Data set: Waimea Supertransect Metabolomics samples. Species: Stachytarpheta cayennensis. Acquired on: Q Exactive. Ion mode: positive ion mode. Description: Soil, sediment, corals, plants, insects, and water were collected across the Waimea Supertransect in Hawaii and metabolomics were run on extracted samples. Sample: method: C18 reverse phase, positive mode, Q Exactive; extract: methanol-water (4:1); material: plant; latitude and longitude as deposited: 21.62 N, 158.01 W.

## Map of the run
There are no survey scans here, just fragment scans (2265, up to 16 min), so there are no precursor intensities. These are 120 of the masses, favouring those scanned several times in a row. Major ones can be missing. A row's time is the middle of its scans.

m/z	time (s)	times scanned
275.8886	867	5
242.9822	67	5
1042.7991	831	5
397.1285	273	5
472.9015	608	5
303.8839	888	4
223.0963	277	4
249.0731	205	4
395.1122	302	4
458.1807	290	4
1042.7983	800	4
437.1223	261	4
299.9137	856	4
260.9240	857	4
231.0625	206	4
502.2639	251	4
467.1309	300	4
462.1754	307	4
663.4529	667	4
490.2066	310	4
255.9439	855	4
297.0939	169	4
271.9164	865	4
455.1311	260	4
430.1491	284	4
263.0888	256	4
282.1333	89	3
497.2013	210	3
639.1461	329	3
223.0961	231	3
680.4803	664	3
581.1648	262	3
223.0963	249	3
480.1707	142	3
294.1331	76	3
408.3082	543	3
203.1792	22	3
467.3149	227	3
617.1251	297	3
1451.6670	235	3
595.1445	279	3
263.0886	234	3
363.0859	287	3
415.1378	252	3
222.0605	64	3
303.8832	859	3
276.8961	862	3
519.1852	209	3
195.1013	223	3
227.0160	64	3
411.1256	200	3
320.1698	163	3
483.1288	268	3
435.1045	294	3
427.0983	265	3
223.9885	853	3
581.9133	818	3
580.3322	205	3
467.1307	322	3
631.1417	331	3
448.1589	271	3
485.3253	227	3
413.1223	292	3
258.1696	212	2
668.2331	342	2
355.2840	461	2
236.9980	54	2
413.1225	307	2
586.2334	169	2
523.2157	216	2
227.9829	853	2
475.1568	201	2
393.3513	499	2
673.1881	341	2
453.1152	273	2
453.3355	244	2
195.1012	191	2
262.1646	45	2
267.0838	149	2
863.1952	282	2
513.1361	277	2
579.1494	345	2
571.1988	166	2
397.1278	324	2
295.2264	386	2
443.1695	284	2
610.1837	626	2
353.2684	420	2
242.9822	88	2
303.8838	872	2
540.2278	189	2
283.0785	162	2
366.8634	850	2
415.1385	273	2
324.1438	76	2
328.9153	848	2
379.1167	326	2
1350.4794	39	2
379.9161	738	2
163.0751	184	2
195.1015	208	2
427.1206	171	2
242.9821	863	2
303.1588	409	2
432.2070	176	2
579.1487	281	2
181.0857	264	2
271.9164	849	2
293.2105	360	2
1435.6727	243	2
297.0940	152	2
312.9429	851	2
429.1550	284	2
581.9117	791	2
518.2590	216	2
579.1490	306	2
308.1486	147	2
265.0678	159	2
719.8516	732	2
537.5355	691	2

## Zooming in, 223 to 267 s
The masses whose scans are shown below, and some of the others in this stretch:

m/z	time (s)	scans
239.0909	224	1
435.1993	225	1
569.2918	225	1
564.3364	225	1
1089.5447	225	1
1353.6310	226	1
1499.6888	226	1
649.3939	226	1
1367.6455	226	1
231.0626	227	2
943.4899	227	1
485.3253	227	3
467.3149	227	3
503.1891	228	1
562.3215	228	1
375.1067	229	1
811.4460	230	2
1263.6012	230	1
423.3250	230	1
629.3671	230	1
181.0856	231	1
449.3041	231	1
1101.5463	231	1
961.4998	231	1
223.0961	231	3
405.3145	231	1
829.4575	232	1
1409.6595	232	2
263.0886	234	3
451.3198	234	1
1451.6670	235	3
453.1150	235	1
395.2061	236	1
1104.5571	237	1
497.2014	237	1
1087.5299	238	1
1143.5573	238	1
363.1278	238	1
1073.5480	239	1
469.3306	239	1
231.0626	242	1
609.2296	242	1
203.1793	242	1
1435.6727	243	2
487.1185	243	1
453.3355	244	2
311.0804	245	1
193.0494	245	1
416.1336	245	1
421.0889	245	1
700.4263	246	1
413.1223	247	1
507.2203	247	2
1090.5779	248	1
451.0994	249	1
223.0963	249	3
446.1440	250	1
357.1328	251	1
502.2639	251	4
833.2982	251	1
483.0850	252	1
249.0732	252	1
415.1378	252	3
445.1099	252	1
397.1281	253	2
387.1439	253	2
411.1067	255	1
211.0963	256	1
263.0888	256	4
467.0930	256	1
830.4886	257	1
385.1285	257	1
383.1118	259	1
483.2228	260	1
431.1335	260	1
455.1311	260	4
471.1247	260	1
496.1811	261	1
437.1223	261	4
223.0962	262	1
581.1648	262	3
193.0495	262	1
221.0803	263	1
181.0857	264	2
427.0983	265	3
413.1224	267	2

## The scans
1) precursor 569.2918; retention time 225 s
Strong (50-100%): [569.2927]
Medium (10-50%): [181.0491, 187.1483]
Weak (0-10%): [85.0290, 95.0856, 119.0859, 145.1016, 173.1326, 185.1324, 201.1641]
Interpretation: Ion C27H46NaO11+, likely [M+Na]+ of C27H46O11; structure open. A better scan would help confirm this.
Peak formulas, by exact mass:
  569.2927 = C27H46NaO11+ (precursor)
  201.1641 = C15H21+
  187.1483 = C14H19+
  185.1324 = C14H17+
  181.0491 = C9H9O4+
  173.1326 = C13H17+
  145.1016 = C11H13+
  119.0859 = C9H11+
  95.0856 = C7H11+
  85.0290 = C4H5O2+

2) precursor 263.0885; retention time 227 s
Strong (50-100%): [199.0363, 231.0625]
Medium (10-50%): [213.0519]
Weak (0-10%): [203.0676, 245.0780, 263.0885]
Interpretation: Best ion formula, uncertain: C12H16NaO5+. Possibly formed in the source.
Peak formulas, by exact mass:
  263.0885 = C12H16NaO5+ (precursor)
  245.0780 = C12H14NaO4+ (H2O lost)
  231.0625 = C11H12NaO4+ (CH4O lost)
  203.0676 = C10H12NaO3+ (C2H4O2 lost)

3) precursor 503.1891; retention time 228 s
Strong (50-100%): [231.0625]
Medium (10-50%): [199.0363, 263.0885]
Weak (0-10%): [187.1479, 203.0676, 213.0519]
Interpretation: Best ion formula, uncertain: C24H32NaO10+.
Peak formulas, by exact mass:
  263.0885 = C12H16NaO5+
  231.0625 = C11H12NaO4+
  213.0519 = C11H10NaO3+
  199.0363 = C10H8NaO3+

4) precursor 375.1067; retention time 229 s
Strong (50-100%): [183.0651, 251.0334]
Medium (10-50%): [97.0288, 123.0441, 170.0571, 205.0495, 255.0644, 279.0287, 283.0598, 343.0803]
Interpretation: Ion C19H19O8+, likely [M+H]+ of C19H18O8; structure open.
Peak formulas, by exact mass:
  283.0598 = C16H11O5+ (C3H8O3 lost)
  205.0495 = C11H9O4+
  183.0651 = C9H11O4+
  170.0571 = C8H10O4+•
  123.0441 = C7H7O2+
  97.0288 = C5H5O2+

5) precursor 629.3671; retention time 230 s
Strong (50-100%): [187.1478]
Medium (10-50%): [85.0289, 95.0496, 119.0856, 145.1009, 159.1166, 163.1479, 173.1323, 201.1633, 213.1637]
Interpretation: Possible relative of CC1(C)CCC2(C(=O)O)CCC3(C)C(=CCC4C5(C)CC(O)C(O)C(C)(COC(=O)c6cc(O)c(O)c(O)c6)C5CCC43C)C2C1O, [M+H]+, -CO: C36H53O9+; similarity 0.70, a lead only. By mass alone: 173.1323 C13H17+, 163.1479 C12H19+, 159.1166 C12H15+, 145.1009 C11H13+, 119.0856 C9H11+, 95.0496 C6H7O+, 85.0289 C4H5O2+.

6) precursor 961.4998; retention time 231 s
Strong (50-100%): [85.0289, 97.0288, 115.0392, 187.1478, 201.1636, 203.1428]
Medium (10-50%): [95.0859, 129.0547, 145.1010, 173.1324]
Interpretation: [M+H]+ of C47H76O20; a weak lead is CC1OC(OC2C(OC(=O)C34CCC(C)(C)CC3C3=CCC5C6(C)CC(O)C(OC7OC(CO)C(O)C(O)C7O)C(C)(CO)C6C(O)CC5(C)C3(C)CC4O)OCC(O)C2O)C(O)C(O)C1O or something close to it. Class: Prenol lipids.
Peak formulas, by exact mass:
  203.1428 = C14H19O+
  201.1636 = C15H21+
  187.1478 = C14H19+
  173.1324 = C13H17+
  145.1010 = C11H13+
  129.0547 = C6H9O3+
  115.0392 = C5H7O3+
  97.0288 = C5H5O2+
  95.0859 = C7H11+
  85.0289 = C4H5O2+

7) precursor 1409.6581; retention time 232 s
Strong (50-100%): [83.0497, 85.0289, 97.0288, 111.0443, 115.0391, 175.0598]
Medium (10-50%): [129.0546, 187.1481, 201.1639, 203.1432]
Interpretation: By mass alone: 129.0546 C6H9O3+, 115.0391 C5H7O3+, 111.0443 C6H7O2+, 97.0288 C5H5O2+, 85.0289 C4H5O2+, 83.0497 C5H7O+.

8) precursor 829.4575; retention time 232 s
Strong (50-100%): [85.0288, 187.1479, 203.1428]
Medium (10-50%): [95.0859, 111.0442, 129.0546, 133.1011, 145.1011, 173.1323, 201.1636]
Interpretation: Ion C42H69O16+, likely [M+H]+ of C42H68O16; structure open. Class: Prenol lipids.
Peak formulas, by exact mass:
  203.1428 = C14H19O+
  201.1636 = C15H21+
  187.1479 = C14H19+
  173.1323 = C13H17+
  145.1011 = C11H13+
  133.1011 = C10H13+
  129.0546 = C6H9O3+
  111.0442 = C6H7O2+
  95.0859 = C7H11+
  85.0288 = C4H5O2+

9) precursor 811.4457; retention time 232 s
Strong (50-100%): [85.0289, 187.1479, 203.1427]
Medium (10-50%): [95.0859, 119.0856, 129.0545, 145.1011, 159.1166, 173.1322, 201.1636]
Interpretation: Comes out with scan 8, and together they fit one molecule, C42H68O16, as [M+H]+ there and [M+H-H2O]+ here. The ion is then C42H67O15+.
Peak formulas, by exact mass:
  203.1427 = C14H19O+
  201.1636 = C15H21+
  187.1479 = C14H19+
  173.1322 = C13H17+
  159.1166 = C12H15+
  145.1011 = C11H13+
  129.0545 = C6H9O3+
  119.0856 = C9H11+
  95.0859 = C7H11+
  85.0289 = C4H5O2+

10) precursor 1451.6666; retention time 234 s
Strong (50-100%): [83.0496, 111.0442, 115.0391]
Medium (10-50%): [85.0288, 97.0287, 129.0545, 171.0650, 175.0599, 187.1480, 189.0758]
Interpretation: By mass alone: 129.0545 C6H9O3+, 115.0391 C5H7O3+, 111.0442 C6H7O2+, 97.0287 C5H5O2+, 85.0288 C4H5O2+, 83.0496 C5H7O+.

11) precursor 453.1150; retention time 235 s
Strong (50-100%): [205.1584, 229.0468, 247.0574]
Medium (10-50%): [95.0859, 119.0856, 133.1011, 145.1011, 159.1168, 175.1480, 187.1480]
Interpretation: Ion C22H22NaO9+, likely [M+Na]+ of C22H22O9; structure open.
Peak formulas, by exact mass:
  247.0574 = C11H12NaO5+
  229.0468 = C11H10NaO4+
  187.1480 = C14H19+
  159.1168 = C12H15+
  145.1011 = C11H13+
  133.1011 = C10H13+
  119.0856 = C9H11+
  95.0859 = C7H11+

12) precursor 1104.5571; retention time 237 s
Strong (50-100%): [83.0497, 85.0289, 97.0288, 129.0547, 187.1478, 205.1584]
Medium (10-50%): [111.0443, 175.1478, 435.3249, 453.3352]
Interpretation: Ion C53H86NO23+, likely [M+NH4]+ of C53H82O23; structure open. Class: Prenol lipids.
Peak formulas, by exact mass:
  435.3249 = C30H43O2+
  205.1584 = C14H21O+
  187.1478 = C14H19+
  175.1478 = C13H19+
  129.0547 = C6H9O3+
  111.0443 = C6H7O2+
  97.0288 = C5H5O2+
  85.0289 = C4H5O2+
  83.0497 = C5H7O+

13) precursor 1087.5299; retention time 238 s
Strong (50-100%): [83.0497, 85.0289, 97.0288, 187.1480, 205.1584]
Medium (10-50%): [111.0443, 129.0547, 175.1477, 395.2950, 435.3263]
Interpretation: Elutes with scan 12, and together they fit one molecule, C53H82O23, as [M+NH4]+ there and [M+H]+ here. The ion is then C53H83O23+.
Peak formulas, by exact mass:
  435.3263 = C30H43O2+
  395.2950 = C27H39O2+
  205.1584 = C14H21O+
  187.1480 = C14H19+
  175.1477 = C13H19+
  129.0547 = C6H9O3+
  111.0443 = C6H7O2+
  97.0288 = C5H5O2+
  85.0289 = C4H5O2+
  83.0497 = C5H7O+

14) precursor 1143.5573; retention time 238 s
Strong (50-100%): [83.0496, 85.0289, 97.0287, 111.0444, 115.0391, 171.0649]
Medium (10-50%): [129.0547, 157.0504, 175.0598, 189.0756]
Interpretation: Best ion formula, uncertain: C56H87O24+.
Peak formulas, by exact mass:
  189.0756 = C8H13O5+
  175.0598 = C7H11O5+
  171.0649 = C8H11O4+
  157.0504 = C7H9O4+
  129.0547 = C6H9O3+
  115.0391 = C5H7O3+
  111.0444 = C6H7O2+
  97.0287 = C5H5O2+
  85.0289 = C4H5O2+
  83.0496 = C5H7O+

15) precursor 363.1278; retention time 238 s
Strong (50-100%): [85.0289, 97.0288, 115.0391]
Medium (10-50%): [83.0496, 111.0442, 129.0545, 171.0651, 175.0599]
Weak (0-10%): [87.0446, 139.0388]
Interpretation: Best ion formula, uncertain: C15H23O10+.
Peak formulas, by exact mass:
  175.0599 = C7H11O5+
  171.0651 = C8H11O4+
  139.0388 = C7H7O3+
  129.0545 = C6H9O3+
  115.0391 = C5H7O3+
  111.0442 = C6H7O2+
  97.0288 = C5H5O2+
  87.0446 = C4H7O2+
  85.0289 = C4H5O2+
  83.0496 = C5H7O+

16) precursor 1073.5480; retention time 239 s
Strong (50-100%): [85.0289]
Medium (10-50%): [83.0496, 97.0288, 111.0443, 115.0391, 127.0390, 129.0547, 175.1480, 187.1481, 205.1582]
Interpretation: Best ion formula, uncertain: C53H85O22+. A better scan would help confirm this.
Peak formulas, by exact mass:
  205.1582 = C14H21O+
  187.1481 = C14H19+
  175.1480 = C13H19+
  129.0547 = C6H9O3+
  127.0390 = C6H7O3+
  115.0391 = C5H7O3+
  111.0443 = C6H7O2+
  97.0288 = C5H5O2+
  85.0289 = C4H5O2+
  83.0496 = C5H7O+

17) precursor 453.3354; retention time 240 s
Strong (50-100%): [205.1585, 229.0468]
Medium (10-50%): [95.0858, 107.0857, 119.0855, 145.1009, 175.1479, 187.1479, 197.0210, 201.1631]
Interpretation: [M+H-H2O]+ of C30H46O4; a weak lead is C=C(C)C1CCC2(C(=O)O)CCC3(C)C(CCC4C5(C)CCC(=O)C(C)(C)C5C(O)CC43C)C12 or something close to it.
Ranked candidates:
  C=C(C)C1CCC2(C(=O)O)CCC3(C)C(CCC4C5(C)CCC(=O)C(C)(C)C5C(O)CC43C)C12 as [M+H-H2O]+, p=0.16
  CC(C)C1C2CC3(CCC4(C)C(=CCC5C6(C)CCC(=O)C(C)(C)C6CCC54C)C13)C(=O)O2 as [M+H]+, p=0.04
  other, p=0.80
Peak formulas, by exact mass:
  205.1585 = C14H21O+
  201.1631 = C15H21+
  187.1479 = C14H19+
  175.1479 = C13H19+
  145.1009 = C11H13+
  119.0855 = C9H11+
  107.0857 = C8H11+
  95.0858 = C7H11+

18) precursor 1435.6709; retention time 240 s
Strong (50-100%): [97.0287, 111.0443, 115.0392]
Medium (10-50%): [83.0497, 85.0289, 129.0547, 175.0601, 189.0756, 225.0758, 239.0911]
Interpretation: By mass alone: 129.0547 C6H9O3+, 115.0392 C5H7O3+, 111.0443 C6H7O2+, 97.0287 C5H5O2+, 85.0289 C4H5O2+, 83.0497 C5H7O+.

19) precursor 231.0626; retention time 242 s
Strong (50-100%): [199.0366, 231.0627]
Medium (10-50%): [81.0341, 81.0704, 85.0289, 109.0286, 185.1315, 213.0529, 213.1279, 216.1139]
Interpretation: Ion C11H12NaO4+, likely [M+Na]+ of C11H12O4; structure open. A better scan would help confirm this.
Peak formulas, by exact mass:
  231.0627 = C11H12NaO4+ (precursor)
  213.0529 = C11H10NaO3+ (H2O lost)
  199.0366 = C10H8NaO3+ (CH4O lost)
  109.0286 = C6H5O2+
  85.0289 = C4H5O2+
  81.0704 = C6H9+
  81.0341 = C5H5O+

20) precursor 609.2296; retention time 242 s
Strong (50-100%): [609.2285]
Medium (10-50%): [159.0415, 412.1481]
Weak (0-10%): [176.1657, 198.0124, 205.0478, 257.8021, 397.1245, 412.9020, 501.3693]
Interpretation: [M+Na]+ of C31H38O11; a weak lead is COc1cc(CC2COC(c3cc(OC)c(OC(CO)C(O)c4ccc(O)c(OC)c4)c(OC)c3)C2CO)ccc1O or something close to it.

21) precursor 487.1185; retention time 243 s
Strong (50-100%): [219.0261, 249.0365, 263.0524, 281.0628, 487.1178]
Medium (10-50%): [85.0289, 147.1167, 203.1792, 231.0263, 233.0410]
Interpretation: By mass alone: 147.1167 C11H15+, 85.0289 C4H5O2+.

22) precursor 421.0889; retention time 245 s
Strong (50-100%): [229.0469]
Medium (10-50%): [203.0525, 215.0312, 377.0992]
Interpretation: Best ion formula, uncertain: C21H18NaO8+. Another ion of the same compound would help confirm this.
Peak formulas, by exact mass:
  377.0992 = C20H18NaO6+ (CO2 lost)
  229.0469 = C11H10NaO4+
  215.0312 = C10H8NaO4+

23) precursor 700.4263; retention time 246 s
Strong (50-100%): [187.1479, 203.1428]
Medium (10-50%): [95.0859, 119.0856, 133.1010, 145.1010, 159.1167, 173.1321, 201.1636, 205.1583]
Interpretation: [M+NH4]+ of C36H58O12; probably CC1(C)CCC2(C(=O)OC3OC(CO)C(O)C(O)C3O)CCC3(C)C(=CCC4C5(C)CC(O)C(O)C(CO)(CO)C5CCC43C)C2C1O or a near isomer.
Peak formulas, by exact mass:
  205.1583 = C14H21O+
  203.1428 = C14H19O+
  201.1636 = C15H21+
  187.1479 = C14H19+
  173.1321 = C13H17+
  159.1167 = C12H15+
  145.1010 = C11H13+
  133.1010 = C10H13+
  119.0856 = C9H11+
  95.0859 = C7H11+

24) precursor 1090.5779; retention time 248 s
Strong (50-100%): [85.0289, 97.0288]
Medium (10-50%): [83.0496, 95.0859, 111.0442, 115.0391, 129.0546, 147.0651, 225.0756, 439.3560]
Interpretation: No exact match. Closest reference: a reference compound, C=C1CCC2(C(=O)OC3OC(CO)C(O)C(O)C3O)CCC3(C)C(=CCC4C5(C)CCC(OC6OC(CO)C(OC7OC(C)C(O)C(O)C7O)C(OC7OCC(O)C(O)C7O)C6O)C(C)(C)C5CCC43C)C2C1 ([M+NH4]+ 1060.5687), shifted by +30.0106 (+CH2O). Likely C53H84O22, observed as [M+NH4]+. The link is tentative.
Peak formulas, by exact mass:
  225.0756 = C11H13O5+
  147.0651 = C6H11O4+
  129.0546 = C6H9O3+
  115.0391 = C5H7O3+
  111.0442 = C6H7O2+
  97.0288 = C5H5O2+
  95.0859 = C7H11+
  85.0289 = C4H5O2+
  83.0496 = C5H7O+

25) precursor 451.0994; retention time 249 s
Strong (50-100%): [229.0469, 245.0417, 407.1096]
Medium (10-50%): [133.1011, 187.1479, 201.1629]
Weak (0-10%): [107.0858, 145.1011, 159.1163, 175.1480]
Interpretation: Ion C22H20NaO9+, likely [M+Na]+ of C22H20O9; structure open.
Peak formulas, by exact mass:
  407.1096 = C21H20NaO7+ (CO2 lost)
  245.0417 = C11H10NaO5+
  229.0469 = C11H10NaO4+
  159.1163 = C12H15+
  145.1011 = C11H13+
  133.1011 = C10H13+
  107.0858 = C8H11+

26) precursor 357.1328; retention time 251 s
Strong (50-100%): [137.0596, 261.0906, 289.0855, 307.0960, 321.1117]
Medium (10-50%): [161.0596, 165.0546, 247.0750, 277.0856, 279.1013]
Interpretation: [M+H]+ of C20H20O6; a weak lead is Balanophonin, COc1cc(C2Oc3c(OC)cc(C=CC=O)cc3C2CO)ccc1O or something close to it.
Ranked candidates for C20H20O6 [M+H]+:
  Balanophonin, COc1cc(C2Oc3c(OC)cc(C=CC=O)cc3C2CO)ccc1O, p=0.39
  COc1cc2c(cc1O)-c1c(OC)cc(C=CC=O)cc1C(CO)C2O, p=0.04
  other, p=0.57
Peak formulas, by exact mass:
  321.1117 = C20H17O4+ (2 H2O lost)
  307.0960 = C19H15O4+
  289.0855 = C19H13O3+
  279.1013 = C18H15O3+ (C2H6O3 lost)
  277.0856 = C18H13O3+
  261.0906 = C18H13O2+
  247.0750 = C17H11O2+
  165.0546 = C9H9O3+
  161.0596 = C10H9O2+
  137.0596 = C8H9O2+

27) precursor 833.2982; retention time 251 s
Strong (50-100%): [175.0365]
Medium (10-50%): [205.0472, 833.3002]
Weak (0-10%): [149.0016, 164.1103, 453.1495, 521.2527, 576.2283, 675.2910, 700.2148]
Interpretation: Ion C42H50NaO16+, likely [M+Na]+ of C42H50O16; structure open.
Ranked candidates for C42H50O16 [M+Na]+:
  COc1cc(C(O)C(CO)Oc2c(OC)cc(C3OCC4C(c5cc(OC)c(OC(CO)C(O)c6ccc(O)c(OC)c6)c(OC)c5)OCC34)cc2OC)ccc1O, p=0.22
  COc1cc(C(O)C(CO)Oc2ccc(C(O)C(CO)Oc3c(OC)cc(C4OCC5C(c6cc(OC)c(O)c(OC)c6)OCC45)cc3OC)cc2OC)ccc1O, p=0.06
  COc1cc(C(O)C(CO)Oc2c(OC)cc(C(O)C(CO)Oc3c(OC)cc(C4Oc5c(OC)cc(C=CCO)cc5C4CO)cc3OC)cc2OC)ccc1O, p=0.05
  COc1cc(C(O)C(CO)Oc2c(OC)cc(C3OCC4C(c5cc(OC)c(OC(CO)C(O)c6cccc(O)c6OC)c(OC)c5)OCC34)cc2OC)ccc1O, p=0.04
  other, p=0.63
Peak formulas, by exact mass:
  833.3002 = C42H50NaO16+ (precursor)
  453.1495 = C32H21O3+
  205.0472 = C9H10NaO4+
  175.0365 = C8H8NaO3+

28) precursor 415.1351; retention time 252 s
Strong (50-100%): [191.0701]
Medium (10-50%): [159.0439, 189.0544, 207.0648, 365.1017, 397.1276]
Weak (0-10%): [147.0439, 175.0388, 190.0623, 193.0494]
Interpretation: Ranked ion formulas (unconfirmed): C20H24NaO8+ 0.51; C17H28KO9+ 0.30. The first would be C20H24O8 as [M+Na]+. Assuming C20H24NaO8+: fragments: 207.0648 C11H11O4+, 193.0494 C10H9O4+, 191.0701 C11H11O3+, 189.0544 C11H9O3+, 175.0388 C10H7O3+, 159.0439 C10H7O2+, 147.0439 C9H7O2+.

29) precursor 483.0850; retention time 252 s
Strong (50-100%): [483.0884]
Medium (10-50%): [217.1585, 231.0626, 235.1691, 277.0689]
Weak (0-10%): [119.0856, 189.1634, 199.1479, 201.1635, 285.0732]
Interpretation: Ranked ion formulas (unconfirmed): C20H25ClNaO8S+ 0.09. By mass alone: 119.0856 C9H11+.

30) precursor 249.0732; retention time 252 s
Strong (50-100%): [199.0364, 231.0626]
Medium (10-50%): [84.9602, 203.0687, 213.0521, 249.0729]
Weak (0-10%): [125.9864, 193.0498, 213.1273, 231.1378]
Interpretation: [M+Na]+ of C11H14O5; best candidate, uncertain: Genipin, COC(=O)C1=COC(O)C2C(CO)=CCC12. Class: Prenol lipids.
Ranked candidates for C11H14O5 [M+Na]+:
  Genipin, COC(=O)C1=COC(O)C2C(CO)=CCC12, p=0.56
  COC(=O)C1=C2CCC(C)=C2C(O)OC1O, p=0.07
  other, p=0.37
Peak formulas, by exact mass:
  249.0729 = C11H14NaO5+ (precursor)
  231.0626 = C11H12NaO4+ (H2O lost)
  203.0687 = C10H12NaO3+ (CH2O2 lost)
  193.0498 = C10H9O4+

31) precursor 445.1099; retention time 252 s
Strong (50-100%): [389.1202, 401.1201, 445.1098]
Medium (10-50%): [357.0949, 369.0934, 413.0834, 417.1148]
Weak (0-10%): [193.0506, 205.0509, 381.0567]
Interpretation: Losses from the precursor: CO to 417.1148, CH4O to 413.0834, CO2 to 401.1201.

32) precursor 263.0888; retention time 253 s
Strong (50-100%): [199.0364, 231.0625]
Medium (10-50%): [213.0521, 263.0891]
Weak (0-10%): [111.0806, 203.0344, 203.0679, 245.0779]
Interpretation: Composition C12H16NaO5+; not identified further. Another ion of the same compound would help confirm this.
Peak formulas, by exact mass:
  263.0891 = C12H16NaO5+ (precursor)
  245.0779 = C12H14NaO4+ (H2O lost)
  231.0625 = C11H12NaO4+ (CH4O lost)
  203.0679 = C10H12NaO3+ (C2H4O2 lost)

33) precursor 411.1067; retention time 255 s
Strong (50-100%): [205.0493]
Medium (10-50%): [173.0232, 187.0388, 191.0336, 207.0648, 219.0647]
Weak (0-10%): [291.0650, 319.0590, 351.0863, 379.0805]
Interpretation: Best ion formula, uncertain: C22H19O8+.
Peak formulas, by exact mass:
  379.0805 = C21H15O7+ (CH4O lost)
  351.0863 = C20H15O6+ (C2H4O2 lost)
  291.0650 = C18H11O4+
  219.0647 = C12H11O4+
  207.0648 = C11H11O4+
  205.0493 = C11H9O4+
  191.0336 = C10H7O4+
  187.0388 = C11H7O3+

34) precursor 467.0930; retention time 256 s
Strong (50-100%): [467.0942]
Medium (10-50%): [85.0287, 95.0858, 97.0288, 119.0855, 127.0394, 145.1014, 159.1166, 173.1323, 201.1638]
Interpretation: By mass alone: 173.1323 C13H17+, 159.1166 C12H15+, 145.1014 C11H13+, 127.0394 C6H7O3+, 119.0855 C9H11+, 97.0288 C5H5O2+, 95.0858 C7H11+, 85.0287 C4H5O2+.

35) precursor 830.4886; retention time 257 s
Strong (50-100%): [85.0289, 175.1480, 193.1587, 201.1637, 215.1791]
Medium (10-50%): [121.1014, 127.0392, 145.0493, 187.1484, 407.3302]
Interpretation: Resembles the [M+NH4]+ spectrum of 3-Ara-28-Glc-Bayogenin (CC1(C)CCC2(C(=O)OC3OC(CO)C(O)C(O)C3O)CCC3(C)C(=CCC4C5(C)CC(O)C(OC6OCC(O)C(O)C6O)C(C)(CO)C5CCC43C)C2C1, m/z 800.4791); the precursor differs by +CH2O. Formula C42H68O15, [M+NH4]+. Treat the relationship as a lead only.
Peak formulas, by exact mass:
  407.3302 = C29H43O+
  215.1791 = C16H23+
  201.1637 = C15H21+
  193.1587 = C13H21O+
  187.1484 = C14H19+
  175.1480 = C13H19+
  127.0392 = C6H7O3+
  121.1014 = C9H13+
  85.0289 = C4H5O2+

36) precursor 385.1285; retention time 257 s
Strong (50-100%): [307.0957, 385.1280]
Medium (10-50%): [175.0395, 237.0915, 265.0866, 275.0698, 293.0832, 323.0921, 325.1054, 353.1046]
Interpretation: Composition C21H21O7+; not identified further.
Peak formulas, by exact mass:
  385.1280 = C21H21O7+ (precursor)
  323.0921 = C19H15O5+ (C2H6O2 lost)
  275.0698 = C18H11O3+
  265.0866 = C17H13O3+
  237.0915 = C16H13O2+
  175.0395 = C10H7O3+

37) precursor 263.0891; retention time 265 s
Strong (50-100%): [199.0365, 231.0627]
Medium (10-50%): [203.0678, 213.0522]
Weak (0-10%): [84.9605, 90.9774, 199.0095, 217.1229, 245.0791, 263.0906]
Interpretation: Best ion formula, uncertain: C12H16NaO5+. Another ion of the same compound would help confirm this.
Peak formulas, by exact mass:
  263.0906 = C12H16NaO5+ (precursor)
  231.0627 = C11H12NaO4+ (CH4O lost)
  203.0678 = C10H12NaO3+ (C2H4O2 lost)

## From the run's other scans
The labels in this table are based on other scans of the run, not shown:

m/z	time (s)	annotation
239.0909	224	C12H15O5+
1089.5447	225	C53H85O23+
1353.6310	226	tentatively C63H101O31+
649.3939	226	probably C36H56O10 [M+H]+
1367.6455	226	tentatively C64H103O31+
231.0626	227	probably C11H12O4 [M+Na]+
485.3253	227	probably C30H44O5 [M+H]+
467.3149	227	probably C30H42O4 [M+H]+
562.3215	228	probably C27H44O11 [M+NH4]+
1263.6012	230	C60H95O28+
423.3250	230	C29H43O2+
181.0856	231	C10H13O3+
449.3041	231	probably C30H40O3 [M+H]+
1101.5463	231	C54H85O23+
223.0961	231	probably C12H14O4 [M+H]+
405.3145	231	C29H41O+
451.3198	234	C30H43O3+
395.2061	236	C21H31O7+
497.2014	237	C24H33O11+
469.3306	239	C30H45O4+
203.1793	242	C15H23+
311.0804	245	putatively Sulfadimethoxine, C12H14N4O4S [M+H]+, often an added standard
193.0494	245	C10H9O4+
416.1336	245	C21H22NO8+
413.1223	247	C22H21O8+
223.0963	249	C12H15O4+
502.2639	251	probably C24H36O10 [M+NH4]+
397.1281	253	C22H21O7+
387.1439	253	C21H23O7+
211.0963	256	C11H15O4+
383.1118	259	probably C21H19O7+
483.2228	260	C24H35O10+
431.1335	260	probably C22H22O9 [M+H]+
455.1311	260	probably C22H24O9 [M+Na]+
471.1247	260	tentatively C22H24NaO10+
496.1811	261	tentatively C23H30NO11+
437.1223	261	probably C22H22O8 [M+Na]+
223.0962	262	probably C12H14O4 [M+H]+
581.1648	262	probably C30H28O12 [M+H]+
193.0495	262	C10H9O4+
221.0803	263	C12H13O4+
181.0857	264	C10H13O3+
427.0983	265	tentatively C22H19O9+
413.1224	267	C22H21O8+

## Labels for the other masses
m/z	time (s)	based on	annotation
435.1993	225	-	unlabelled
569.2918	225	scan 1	probably C27H46O11 [M+Na]+
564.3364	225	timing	probably [M+NH4]+ of the molecule that gives 569.2918 (C27H46O11)
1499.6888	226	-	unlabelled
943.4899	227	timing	probably [M+H-H2O]+ of the molecule that gives 961.4998 (C47H76O20)
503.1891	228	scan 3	tentatively C24H32NaO10+
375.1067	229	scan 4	probably C19H18O8 [M+H]+
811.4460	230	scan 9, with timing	probably [M+H-H2O]+ of the molecule that gives 829.4575 (C42H68O16)
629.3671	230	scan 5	unlabelled
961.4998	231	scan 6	tentatively CC1OC(OC2C(OC(=O)C34CCC(C)(C)CC3C3=CCC5C6(C)CC(O)C(OC7OC(CO)C(O)C(O)C7O)C(C)(CO)C6C(O)CC5(C)C3(C)CC4O)OCC(O)C2O)C(O)C(O)C1O or an isomer, C47H76O20 [M+H]+
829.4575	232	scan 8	probably C42H68O16 [M+H]+
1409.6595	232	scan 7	unlabelled
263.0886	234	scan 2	tentatively C12H16NaO5+
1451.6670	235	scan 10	unlabelled
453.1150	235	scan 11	probably C22H22O9 [M+Na]+
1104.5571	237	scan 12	probably C53H82O23 [M+NH4]+
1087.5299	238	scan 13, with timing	probably [M+H]+ of the molecule that gives 1104.5571 (C53H82O23)
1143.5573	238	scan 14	tentatively C56H87O24+
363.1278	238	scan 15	tentatively C15H23O10+
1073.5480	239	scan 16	tentatively C53H85O22+
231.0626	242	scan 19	probably C11H12O4 [M+Na]+
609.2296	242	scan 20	tentatively COc1cc(CC2COC(c3cc(OC)c(OC(CO)C(O)c4ccc(O)c(OC)c4)c(OC)c3)C2CO)ccc1O or an isomer, C31H38O11 [M+Na]+
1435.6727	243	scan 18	unlabelled
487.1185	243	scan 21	unlabelled
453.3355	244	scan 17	tentatively C=C(C)C1CCC2(C(=O)O)CCC3(C)C(CCC4C5(C)CCC(=O)C(C)(C)C5C(O)CC43C)C12 or an isomer, C30H46O4 [M+H-H2O]+
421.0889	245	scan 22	tentatively C21H18NaO8+
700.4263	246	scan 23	likely CC1(C)CCC2(C(=O)OC3OC(CO)C(O)C(O)C3O)CCC3(C)C(=CCC4C5(C)CC(O)C(O)C(CO)(CO)C5CCC43C)C2C1O or an isomer, C36H58O12 [M+NH4]+
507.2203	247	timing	probably [M+Na]+ of the molecule that gives 502.2639 (C24H36O10)
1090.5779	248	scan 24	probably C53H84O22 [M+NH4]+
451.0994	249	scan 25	probably C22H20O9 [M+Na]+
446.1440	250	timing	probably [M+NH4]+ of the molecule that gives 451.0994 (C22H20O9)
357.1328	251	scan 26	tentatively Balanophonin or an isomer, C20H20O6 [M+H]+
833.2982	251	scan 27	probably C42H50O16 [M+Na]+
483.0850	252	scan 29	unlabelled
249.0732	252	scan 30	tentatively Genipin, C11H14O5 [M+Na]+
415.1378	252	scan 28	unlabelled
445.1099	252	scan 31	unlabelled
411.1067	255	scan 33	tentatively C22H19O8+
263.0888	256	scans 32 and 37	probably C12H16NaO5+
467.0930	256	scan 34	unlabelled
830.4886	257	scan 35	probably C42H68O15 [M+NH4]+
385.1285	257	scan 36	C21H21O7+

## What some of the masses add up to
- At 225 s, 2 masses probably come from one molecule, C27H46O11: 569.2918 [M+Na]+ and 564.3364 [M+NH4]+.
- At 231 s, 2 masses probably come from one molecule, tentatively CC1OC(OC2C(OC(=O)C34CCC(C)(C)CC3C3=CCC5C6(C)CC(O)C(OC7OC(CO)C(O)C(O)C7O)C(C)(CO)C6C(O)CC5(C)C3(C)CC4O)OCC(O)C2O)C(O)C(O)C1O or an isomer (C47H76O20): 961.4998 [M+H]+ and 943.4899 [M+H-H2O]+.
- At 232 s, 2 masses probably come from one molecule, C42H68O16: 829.4575 [M+H]+ and 811.4460 [M+H-H2O]+.
- At 237 s, 2 masses probably come from one molecule, C53H82O23: 1104.5571 [M+NH4]+ and 1087.5299 [M+H]+.
- At 249 s, 2 masses probably come from one molecule, C22H20O9: 451.0994 [M+Na]+ and 446.1440 [M+NH4]+.
- At 251 s, 2 masses probably come from one molecule, C24H36O10: 502.2639 [M+NH4]+ and 507.2203 [M+Na]+.